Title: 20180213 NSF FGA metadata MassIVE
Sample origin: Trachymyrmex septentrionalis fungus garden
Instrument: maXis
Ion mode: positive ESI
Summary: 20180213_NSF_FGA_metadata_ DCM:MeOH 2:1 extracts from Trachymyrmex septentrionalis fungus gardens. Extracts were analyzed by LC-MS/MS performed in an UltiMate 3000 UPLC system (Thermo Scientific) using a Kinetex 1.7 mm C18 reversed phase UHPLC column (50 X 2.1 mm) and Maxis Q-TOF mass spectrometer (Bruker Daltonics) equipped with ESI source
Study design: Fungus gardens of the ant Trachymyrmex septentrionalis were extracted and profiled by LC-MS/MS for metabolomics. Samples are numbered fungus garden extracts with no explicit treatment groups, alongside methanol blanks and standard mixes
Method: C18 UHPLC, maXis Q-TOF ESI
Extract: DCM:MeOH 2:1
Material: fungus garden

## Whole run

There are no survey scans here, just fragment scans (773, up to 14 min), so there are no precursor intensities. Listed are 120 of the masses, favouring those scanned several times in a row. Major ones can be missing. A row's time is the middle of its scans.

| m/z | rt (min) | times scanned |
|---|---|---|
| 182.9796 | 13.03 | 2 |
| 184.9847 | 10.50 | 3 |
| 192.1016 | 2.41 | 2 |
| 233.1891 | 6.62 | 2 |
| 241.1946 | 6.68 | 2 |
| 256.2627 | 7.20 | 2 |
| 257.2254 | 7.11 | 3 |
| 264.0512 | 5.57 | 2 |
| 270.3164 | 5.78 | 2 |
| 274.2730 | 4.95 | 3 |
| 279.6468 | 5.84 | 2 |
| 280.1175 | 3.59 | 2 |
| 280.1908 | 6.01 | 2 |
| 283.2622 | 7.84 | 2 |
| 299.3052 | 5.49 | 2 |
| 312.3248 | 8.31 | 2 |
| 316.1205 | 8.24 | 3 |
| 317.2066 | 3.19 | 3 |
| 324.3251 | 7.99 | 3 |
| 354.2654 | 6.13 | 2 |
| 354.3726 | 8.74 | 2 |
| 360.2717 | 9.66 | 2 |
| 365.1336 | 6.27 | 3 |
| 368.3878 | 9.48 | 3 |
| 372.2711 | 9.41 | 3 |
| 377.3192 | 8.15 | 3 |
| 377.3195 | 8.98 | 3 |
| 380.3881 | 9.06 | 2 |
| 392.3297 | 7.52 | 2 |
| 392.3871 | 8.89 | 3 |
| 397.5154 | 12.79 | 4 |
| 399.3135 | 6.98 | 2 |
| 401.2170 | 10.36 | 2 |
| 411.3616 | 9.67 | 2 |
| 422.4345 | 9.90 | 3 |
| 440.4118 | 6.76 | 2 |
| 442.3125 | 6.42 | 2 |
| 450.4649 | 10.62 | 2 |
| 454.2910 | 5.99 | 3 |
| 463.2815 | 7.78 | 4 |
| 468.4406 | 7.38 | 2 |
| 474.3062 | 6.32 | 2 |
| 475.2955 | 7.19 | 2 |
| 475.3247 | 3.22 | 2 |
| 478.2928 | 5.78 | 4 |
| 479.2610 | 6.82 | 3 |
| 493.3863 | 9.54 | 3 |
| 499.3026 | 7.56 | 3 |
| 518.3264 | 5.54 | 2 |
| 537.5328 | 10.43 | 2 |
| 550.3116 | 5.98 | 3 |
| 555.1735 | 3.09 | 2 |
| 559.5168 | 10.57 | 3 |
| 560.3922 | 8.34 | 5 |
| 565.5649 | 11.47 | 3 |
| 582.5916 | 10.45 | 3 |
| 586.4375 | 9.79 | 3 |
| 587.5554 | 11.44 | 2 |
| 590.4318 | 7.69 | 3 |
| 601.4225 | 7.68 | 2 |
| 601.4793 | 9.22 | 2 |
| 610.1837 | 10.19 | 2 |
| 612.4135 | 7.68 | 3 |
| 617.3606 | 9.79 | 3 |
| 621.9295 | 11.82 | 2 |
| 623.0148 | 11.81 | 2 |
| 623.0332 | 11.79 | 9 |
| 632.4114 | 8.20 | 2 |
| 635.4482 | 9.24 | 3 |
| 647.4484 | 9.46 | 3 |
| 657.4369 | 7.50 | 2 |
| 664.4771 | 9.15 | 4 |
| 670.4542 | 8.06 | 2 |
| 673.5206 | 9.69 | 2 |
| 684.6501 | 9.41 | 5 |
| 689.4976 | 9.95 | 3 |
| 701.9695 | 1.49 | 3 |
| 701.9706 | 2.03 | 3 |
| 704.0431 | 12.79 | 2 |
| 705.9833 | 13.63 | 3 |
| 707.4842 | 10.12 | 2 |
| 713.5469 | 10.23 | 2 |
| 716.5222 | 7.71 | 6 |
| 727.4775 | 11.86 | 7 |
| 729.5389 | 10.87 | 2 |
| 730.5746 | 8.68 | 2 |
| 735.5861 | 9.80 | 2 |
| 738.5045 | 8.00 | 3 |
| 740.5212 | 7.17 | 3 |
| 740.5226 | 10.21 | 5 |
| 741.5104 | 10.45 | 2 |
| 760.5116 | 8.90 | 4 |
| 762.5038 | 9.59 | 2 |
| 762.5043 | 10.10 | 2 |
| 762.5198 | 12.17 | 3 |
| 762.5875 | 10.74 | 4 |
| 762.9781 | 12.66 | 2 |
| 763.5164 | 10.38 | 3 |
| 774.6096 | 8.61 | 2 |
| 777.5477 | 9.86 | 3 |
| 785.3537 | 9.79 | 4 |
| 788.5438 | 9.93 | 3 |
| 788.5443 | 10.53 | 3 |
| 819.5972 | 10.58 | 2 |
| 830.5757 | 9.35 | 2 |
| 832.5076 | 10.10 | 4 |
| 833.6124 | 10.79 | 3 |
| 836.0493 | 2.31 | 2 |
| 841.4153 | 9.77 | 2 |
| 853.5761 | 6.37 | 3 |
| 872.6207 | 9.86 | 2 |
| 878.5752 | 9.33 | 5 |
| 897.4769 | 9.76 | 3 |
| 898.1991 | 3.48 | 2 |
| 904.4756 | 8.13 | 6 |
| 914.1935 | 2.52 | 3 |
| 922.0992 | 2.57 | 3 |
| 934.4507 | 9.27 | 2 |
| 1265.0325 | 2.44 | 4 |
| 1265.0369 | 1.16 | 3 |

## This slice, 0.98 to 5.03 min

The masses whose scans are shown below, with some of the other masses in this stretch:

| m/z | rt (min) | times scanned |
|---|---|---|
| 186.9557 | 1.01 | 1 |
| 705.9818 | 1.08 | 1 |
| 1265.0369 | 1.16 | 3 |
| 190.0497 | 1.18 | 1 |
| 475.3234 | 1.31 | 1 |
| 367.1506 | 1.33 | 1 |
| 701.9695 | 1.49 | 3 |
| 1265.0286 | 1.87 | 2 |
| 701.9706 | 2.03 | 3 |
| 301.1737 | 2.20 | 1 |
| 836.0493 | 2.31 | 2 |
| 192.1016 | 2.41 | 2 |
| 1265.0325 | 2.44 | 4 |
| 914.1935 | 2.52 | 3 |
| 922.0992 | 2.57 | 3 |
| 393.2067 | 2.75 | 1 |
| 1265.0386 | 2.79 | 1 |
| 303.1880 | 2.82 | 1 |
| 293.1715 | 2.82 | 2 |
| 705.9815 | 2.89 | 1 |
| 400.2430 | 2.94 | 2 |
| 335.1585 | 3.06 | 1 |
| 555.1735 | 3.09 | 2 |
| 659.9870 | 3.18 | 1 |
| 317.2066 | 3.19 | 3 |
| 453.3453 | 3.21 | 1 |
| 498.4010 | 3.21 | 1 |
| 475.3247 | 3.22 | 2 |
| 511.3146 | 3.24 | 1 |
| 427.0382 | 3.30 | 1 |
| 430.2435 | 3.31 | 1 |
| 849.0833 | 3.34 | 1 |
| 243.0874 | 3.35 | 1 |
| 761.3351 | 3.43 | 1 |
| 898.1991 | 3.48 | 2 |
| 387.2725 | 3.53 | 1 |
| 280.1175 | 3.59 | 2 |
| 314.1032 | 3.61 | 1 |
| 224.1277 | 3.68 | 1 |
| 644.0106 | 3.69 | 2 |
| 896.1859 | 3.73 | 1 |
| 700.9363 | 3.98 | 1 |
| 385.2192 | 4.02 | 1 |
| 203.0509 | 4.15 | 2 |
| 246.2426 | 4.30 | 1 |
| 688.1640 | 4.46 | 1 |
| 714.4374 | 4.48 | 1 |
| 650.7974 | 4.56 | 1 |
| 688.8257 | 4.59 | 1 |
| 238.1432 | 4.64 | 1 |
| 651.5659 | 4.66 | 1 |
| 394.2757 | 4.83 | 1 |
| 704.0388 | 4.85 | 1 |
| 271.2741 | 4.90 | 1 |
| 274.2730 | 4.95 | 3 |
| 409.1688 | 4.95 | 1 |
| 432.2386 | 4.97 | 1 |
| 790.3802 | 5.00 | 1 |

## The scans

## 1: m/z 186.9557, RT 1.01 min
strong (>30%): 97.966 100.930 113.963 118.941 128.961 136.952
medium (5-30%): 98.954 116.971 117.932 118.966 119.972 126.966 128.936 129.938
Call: Reads as inorganic or metal-containing ion. This scan alone may not settle the call. (p = 0.78)

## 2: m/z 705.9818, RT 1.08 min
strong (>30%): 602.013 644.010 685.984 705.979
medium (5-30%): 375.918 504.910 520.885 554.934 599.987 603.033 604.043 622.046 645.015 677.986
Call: Precursor loses CO to 677.986.

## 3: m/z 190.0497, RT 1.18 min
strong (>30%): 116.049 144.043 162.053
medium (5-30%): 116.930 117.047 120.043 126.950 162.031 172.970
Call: Precursor loses C2H2O3 to 116.049. [M+H]+ of C10H7NO3, probably Kynurenic acid, O=C(O)c1cc(=O)c2ccccc2[nH]1. (p = 0.85). Likely class: Quinolines and derivatives.
Ranked candidates for C10H7NO3 [M+H]+:
- 85% Kynurenic acid, O=C(O)c1cc(=O)c2ccccc2[nH]1
- 15% something else

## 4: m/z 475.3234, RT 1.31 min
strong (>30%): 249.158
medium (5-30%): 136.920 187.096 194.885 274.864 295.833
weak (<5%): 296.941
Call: Best ion formula, uncertain: C24H44N4NaO4+. Another ion of the same compound would help confirm this. (p = 0.85)

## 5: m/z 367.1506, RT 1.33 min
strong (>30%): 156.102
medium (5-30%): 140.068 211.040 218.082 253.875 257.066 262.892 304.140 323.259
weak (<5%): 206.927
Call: Not annotated.

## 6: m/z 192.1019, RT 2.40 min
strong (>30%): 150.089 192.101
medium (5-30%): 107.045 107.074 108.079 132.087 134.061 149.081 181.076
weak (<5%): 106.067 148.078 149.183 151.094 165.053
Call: The ion is C11H14NO2+. This scan alone may not settle the call.

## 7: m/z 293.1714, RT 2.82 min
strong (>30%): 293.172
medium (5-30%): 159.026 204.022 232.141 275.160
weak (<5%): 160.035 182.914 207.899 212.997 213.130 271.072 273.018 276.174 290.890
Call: Precursor loses H2O to 275.160. Best ion formula, uncertain: C15H26NaO4+.

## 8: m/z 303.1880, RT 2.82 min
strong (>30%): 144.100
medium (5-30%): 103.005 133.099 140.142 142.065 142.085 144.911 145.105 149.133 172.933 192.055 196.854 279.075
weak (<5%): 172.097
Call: Low-mass fragments fit 149.133 C11H17+, 142.065 C10H8N+, 140.142 C9H18N+.

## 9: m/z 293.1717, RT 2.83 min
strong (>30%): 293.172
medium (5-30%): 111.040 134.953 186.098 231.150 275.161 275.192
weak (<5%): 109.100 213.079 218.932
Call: Precursor loses H2O to 275.161. Best ion formula, uncertain: C15H26NaO4+.

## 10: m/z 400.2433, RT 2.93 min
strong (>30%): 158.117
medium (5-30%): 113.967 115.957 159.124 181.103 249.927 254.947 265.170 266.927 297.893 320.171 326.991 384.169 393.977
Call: Best ion formula, uncertain: C19H34N3O6+. Much of the strong signal is not assigned to this ion.

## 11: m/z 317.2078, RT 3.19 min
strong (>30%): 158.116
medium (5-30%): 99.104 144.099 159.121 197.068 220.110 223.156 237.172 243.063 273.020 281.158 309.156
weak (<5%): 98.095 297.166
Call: Ion C15H29N2O5+, likely [M+H]+ of C15H28N2O5; structure open. This scan alone may not settle the call. (p = 0.90)

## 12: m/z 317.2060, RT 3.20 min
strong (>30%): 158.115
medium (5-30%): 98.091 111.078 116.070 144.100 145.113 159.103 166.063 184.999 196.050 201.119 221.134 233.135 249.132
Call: The ion is C15H29N2O5+. This scan alone may not settle the call. Much of the strong signal is not assigned to this ion.

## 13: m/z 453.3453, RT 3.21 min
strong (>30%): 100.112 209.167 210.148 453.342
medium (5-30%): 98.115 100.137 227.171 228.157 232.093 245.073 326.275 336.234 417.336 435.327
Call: Best ion formula, uncertain: C24H45N4O4+. This scan alone may not settle the call.

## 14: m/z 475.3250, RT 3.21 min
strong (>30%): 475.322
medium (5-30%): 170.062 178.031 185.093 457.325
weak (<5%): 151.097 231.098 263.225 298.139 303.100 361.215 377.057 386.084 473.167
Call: The ion is C24H44N4NaO4+. Another ion of the same compound would help confirm this.

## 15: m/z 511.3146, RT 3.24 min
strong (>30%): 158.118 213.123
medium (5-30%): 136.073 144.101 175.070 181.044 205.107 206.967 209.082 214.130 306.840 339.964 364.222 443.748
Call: Ion C25H43N4O7+, likely [M+H]+ of C25H42N4O7; structure open. This scan alone may not settle the call. (p = 0.81)

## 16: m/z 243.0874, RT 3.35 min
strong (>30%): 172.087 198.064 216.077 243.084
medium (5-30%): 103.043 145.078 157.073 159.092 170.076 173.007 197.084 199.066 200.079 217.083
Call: Precursor loses HCN to 216.077. Ranked ion formulas (unconfirmed): C12H11N4O2+, score 0.16. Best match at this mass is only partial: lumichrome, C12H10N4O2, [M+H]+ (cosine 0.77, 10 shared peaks).

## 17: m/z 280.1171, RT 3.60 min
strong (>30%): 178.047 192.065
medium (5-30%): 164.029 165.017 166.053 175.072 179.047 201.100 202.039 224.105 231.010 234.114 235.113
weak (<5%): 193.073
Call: The ion is C14H18NO5+. This scan alone may not settle the call. Much of the strong signal is not assigned to this ion.

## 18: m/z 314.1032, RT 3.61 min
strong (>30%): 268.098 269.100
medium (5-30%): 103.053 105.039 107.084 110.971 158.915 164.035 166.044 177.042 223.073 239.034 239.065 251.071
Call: Precursor loses CH2O2 to 268.098. Ion C17H16NO5+, likely [M+H]+ of C17H15NO5; structure open. This scan alone may not settle the call. (p = 0.93).
Ranked candidates for C17H15NO5 [M+H]+:
- 17% O=C(O)C(Cc1ccccc1)N1Cc2c(O)cc(O)cc2C1=O (in silico)
- 83% something else

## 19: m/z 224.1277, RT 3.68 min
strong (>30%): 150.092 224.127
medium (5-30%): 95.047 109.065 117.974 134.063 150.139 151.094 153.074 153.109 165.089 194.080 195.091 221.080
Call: Best ion formula, uncertain: C12H18NO3+.

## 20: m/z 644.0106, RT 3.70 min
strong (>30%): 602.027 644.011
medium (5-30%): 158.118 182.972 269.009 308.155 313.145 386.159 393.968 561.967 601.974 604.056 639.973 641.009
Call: Low-mass fragments fit 158.118 C8H16NO2+.

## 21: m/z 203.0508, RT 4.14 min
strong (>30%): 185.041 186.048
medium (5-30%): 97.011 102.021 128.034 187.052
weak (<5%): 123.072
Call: Precursor loses H2O to 185.041. [M+H]+ of C12H10OS; best candidate, uncertain: Diphenylsulfoxide, [O-][S+](c1ccccc1)c1ccccc1. This scan alone may not settle the call. (p = 0.51).
Ranked candidates for C12H10OS [M+H]+:
- 51% Diphenylsulfoxide, [O-][S+](c1ccccc1)c1ccccc1
- 49% something else

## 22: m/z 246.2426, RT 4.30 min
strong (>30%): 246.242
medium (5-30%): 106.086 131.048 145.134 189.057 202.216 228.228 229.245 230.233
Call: Best ion formula, uncertain: C14H32NO2+.

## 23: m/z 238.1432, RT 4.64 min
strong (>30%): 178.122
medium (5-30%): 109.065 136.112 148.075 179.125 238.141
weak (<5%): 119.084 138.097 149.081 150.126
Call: Precursor loses C2H4O2 to 178.122. Ion C13H20NO3+, likely [M+H]+ of C13H19NO3; structure open. (p = 0.84)

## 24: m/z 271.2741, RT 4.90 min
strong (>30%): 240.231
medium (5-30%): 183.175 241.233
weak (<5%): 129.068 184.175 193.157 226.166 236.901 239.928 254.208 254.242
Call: Precursor loses CH5N to 240.231. [M+H]+ of C16H34N2O; a weak lead is putrescine-C12:0, CCCCCCCCCCCC(=O)NCCCCN or something close to it. This scan alone may not settle the call. (p = 0.52)

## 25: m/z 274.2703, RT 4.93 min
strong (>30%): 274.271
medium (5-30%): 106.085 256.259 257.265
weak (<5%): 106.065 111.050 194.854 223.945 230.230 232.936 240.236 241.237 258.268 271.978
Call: Precursor loses H2O to 256.259. Low-mass fragments fit 106.085 C4H12NO2+.

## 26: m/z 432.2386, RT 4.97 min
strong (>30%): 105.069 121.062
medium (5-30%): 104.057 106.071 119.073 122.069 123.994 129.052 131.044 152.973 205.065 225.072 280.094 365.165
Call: The ion is C24H34NO6+. This scan alone may not settle the call. Much of the strong signal is not assigned to this ion.

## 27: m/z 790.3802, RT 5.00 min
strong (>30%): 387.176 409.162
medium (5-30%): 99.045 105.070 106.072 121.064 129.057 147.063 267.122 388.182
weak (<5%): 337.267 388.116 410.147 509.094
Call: Best ion formula, uncertain: C44H56NO12+. Another ion of the same compound would help confirm this. (p = 0.72)

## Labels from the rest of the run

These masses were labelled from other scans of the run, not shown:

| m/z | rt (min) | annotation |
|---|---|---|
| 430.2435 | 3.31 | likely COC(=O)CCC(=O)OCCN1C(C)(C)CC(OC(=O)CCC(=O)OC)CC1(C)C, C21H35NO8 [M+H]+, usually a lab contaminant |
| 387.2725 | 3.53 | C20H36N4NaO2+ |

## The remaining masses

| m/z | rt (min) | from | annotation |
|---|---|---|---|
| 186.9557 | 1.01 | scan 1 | probably an inorganic or metal-containing ion |
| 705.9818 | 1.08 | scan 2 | no label |
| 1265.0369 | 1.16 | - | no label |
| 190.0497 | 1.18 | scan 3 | likely Kynurenic acid, C10H7NO3 [M+H]+ |
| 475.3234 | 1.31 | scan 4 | tentatively C24H44N4NaO4+ |
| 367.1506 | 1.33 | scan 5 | no label |
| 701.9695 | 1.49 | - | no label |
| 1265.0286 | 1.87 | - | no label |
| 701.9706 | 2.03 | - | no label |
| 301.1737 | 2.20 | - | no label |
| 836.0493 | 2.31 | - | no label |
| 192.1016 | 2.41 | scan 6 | probably C11H14NO2+ |
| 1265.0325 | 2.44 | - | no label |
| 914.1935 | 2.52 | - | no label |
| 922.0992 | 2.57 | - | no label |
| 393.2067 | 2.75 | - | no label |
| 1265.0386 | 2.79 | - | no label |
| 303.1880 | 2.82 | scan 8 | no label |
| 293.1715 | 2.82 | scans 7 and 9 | tentatively C15H26NaO4+ |
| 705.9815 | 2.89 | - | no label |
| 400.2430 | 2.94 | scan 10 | tentatively C19H34N3O6+ (the spectrum may be mixed) |
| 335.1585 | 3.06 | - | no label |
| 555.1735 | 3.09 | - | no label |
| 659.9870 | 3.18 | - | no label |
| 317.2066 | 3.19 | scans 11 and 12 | probably C15H28N2O5 [M+H]+ |
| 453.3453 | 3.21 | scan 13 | tentatively C24H45N4O4+ |
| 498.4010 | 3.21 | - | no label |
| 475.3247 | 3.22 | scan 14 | probably C24H44N4NaO4+ |
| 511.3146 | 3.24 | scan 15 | probably C25H42N4O7 [M+H]+ |
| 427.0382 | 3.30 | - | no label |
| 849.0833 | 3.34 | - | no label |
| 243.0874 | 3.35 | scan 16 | no label |
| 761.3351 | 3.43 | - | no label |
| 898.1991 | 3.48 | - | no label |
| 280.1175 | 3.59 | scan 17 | probably C14H18NO5+ (the spectrum may be mixed) |
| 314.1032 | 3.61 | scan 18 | probably C17H15NO5 [M+H]+ |
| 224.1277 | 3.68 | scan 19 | tentatively C12H18NO3+ |
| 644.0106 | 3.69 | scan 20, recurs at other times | no label (perhaps background, or a peak's tail) |
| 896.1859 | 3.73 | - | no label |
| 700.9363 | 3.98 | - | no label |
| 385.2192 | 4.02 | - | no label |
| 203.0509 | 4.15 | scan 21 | tentatively Diphenylsulfoxide, C12H10OS [M+H]+, usually a lab contaminant |
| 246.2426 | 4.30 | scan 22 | tentatively C14H32NO2+ |
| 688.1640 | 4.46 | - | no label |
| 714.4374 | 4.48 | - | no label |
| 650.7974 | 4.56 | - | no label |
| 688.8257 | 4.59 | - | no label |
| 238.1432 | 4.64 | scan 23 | probably C13H19NO3 [M+H]+ |
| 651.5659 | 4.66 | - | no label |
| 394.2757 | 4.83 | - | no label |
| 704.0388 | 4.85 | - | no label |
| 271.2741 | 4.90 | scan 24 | tentatively putrescine-C12:0 or an isomer, C16H34N2O [M+H]+ |
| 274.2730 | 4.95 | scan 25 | no label |
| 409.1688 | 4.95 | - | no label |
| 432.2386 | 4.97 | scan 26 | probably C24H34NO6+ (the spectrum may be mixed) |
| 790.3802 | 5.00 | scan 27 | tentatively C44H56NO12+ |